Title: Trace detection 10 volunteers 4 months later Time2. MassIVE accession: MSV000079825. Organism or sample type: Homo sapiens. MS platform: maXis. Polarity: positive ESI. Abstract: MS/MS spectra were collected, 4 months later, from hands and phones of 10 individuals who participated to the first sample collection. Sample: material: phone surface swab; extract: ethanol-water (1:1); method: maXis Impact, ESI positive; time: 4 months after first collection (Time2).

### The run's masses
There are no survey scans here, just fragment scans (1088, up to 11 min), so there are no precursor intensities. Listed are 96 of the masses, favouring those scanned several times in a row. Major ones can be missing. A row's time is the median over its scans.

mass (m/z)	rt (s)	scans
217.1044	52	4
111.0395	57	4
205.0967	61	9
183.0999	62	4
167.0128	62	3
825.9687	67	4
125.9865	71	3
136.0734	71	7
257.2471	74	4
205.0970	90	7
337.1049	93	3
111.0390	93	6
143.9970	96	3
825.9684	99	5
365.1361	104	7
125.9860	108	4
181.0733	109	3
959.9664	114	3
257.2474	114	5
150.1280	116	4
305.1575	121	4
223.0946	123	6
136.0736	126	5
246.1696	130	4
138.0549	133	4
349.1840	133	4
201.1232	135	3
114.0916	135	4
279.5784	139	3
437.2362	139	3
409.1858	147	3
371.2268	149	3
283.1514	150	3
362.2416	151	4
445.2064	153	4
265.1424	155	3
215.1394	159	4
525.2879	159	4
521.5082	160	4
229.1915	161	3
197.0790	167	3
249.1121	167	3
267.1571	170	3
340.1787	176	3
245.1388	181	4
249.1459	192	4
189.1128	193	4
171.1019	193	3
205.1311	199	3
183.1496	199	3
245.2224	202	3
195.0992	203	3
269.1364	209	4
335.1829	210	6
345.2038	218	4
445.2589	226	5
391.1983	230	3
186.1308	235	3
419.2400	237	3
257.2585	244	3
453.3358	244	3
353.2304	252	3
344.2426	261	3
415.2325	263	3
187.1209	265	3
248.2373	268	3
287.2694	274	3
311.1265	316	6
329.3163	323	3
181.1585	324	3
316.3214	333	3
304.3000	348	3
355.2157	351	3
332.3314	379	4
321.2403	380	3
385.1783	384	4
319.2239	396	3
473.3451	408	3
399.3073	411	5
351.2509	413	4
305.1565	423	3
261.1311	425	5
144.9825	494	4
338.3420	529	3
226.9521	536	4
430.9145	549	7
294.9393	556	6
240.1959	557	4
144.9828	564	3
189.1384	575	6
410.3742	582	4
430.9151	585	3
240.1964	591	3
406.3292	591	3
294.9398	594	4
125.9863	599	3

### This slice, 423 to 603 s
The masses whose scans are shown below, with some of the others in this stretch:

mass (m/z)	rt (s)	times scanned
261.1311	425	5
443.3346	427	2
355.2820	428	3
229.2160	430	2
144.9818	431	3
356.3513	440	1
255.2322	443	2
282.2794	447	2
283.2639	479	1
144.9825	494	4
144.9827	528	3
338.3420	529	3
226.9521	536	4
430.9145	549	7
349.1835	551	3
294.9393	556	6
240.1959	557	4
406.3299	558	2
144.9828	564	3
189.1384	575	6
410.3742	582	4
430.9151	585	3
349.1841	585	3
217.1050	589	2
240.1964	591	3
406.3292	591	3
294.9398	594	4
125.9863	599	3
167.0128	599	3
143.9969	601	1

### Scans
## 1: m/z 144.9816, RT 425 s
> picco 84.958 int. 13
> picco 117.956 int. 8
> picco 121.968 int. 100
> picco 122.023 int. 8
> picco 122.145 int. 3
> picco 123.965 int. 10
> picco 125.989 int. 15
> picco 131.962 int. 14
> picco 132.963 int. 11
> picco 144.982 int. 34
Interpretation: Reads as inorganic or metal-containing ion.

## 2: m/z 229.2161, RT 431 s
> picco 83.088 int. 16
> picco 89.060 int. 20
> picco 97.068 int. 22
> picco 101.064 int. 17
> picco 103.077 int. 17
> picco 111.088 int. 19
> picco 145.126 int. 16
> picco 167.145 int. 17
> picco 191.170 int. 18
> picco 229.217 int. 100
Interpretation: Tentative composition C14H29O2+. This scan alone may not settle the call. Much of the strong signal is not assigned to this ion.

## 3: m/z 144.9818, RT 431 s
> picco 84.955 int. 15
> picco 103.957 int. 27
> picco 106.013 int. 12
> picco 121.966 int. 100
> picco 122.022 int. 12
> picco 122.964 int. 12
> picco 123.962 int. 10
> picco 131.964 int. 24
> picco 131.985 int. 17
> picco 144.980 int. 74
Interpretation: Reads as inorganic or metal-containing ion.

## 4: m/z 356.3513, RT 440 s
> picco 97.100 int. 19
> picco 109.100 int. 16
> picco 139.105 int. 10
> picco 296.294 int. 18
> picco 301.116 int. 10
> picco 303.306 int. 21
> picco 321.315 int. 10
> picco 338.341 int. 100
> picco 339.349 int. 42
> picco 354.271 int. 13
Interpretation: Ion formula C22H46NO2+; adduct and structure open.
Peak assignments: 97.100 = C7H13+; 109.100 = C8H13+; 296.294 = C19H38NO+ loss of C3H8O; 303.306 = C22H39+ loss of 2 H2O + NH3; 321.315 = C22H41O+ loss of H2O + NH3; 338.341 = C22H44NO+ loss of H2O

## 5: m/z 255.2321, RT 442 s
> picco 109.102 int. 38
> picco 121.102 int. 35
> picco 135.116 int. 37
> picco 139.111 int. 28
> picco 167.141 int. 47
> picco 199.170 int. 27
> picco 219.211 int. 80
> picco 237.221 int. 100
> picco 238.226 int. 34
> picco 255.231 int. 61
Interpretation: Ion formula C16H31O2+; adduct and structure open.
Peak assignments: 109.102 = C8H13+ loss of C8H18O2; 121.102 = C9H13+; 135.116 = C10H15+; 139.111 = C9H15O+ loss of C7H16O; 167.141 = C11H19O+ loss of C5H12O; 199.170 = C12H23O2+ loss of C4H8; 219.211 = C16H27+ loss of 2 H2O; 237.221 = C16H29O+ loss of H2O; 255.231 = precursor

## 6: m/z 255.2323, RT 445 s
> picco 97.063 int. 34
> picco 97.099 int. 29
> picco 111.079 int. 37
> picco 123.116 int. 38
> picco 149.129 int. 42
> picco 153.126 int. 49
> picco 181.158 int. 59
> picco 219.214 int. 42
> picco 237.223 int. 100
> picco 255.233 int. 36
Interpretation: Ion formula C16H31O2+; adduct and structure open.

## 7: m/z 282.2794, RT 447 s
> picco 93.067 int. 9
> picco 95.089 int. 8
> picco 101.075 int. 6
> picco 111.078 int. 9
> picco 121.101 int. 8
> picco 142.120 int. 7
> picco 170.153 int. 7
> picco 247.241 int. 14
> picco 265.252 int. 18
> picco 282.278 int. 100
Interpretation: Ion formula C18H36NO+; adduct and structure open.

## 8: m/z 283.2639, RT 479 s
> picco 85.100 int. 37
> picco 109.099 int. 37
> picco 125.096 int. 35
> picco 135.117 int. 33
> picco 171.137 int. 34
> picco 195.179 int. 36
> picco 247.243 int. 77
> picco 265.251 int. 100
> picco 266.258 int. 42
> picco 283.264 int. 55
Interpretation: Ion formula C18H35O2+; adduct and structure open.
Peak assignments: 85.100 = C6H13+ loss of C12H22O2; 109.099 = C8H13+ loss of C10H22O2; 125.096 = C8H13O+ loss of C10H22O; 135.117 = C10H15+; 171.137 = C10H19O2+ loss of C8H16; 247.243 = C18H31+ loss of 2 H2O; 265.251 = C18H33O+ loss of H2O; 283.264 = precursor

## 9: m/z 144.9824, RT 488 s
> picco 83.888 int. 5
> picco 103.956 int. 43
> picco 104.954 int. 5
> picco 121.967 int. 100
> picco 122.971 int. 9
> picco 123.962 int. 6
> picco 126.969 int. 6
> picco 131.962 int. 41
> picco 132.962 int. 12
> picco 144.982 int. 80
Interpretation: Probably not a sample metabolite as such: chromium adduct ion, CrC2H7NO3+.

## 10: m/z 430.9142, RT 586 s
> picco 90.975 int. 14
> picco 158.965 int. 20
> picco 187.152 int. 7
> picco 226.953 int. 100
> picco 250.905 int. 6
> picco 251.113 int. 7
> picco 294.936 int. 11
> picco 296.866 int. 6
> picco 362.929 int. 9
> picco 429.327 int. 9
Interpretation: Reads as salt cluster ion.

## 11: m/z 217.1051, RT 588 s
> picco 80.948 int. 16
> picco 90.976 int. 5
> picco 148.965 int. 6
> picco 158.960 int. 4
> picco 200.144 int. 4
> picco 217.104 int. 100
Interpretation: Reads as inorganic or metal-containing ion. This scan alone may not settle the call.

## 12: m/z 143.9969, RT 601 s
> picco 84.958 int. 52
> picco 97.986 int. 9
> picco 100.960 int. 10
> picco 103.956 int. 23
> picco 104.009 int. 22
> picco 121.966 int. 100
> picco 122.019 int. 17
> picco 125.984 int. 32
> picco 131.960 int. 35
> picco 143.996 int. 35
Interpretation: Reads as inorganic or metal-containing ion.

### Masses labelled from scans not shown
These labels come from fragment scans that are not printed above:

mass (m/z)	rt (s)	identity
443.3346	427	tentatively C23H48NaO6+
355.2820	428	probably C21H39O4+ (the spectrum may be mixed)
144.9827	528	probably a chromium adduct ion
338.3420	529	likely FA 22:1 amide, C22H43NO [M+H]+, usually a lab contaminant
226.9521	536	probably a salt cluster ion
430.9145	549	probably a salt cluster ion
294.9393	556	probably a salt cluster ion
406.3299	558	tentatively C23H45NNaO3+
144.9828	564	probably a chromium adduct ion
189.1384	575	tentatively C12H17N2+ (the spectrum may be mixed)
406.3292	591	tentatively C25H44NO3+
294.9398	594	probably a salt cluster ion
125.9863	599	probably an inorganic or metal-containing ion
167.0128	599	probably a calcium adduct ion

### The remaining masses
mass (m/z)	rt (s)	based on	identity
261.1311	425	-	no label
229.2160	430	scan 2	tentatively C14H29O2+ (the spectrum may be mixed)
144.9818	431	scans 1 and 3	probably an inorganic or metal-containing ion
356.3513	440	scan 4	C22H46NO2+
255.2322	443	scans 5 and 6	C16H31O2+
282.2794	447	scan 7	probably C18H36NO+
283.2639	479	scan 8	C18H35O2+
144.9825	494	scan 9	probably a chromium adduct ion
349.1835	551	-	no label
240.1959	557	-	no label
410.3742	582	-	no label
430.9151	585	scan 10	probably a salt cluster ion
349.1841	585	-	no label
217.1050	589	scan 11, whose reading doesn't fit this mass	no label
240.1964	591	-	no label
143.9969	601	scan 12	probably an inorganic or metal-containing ion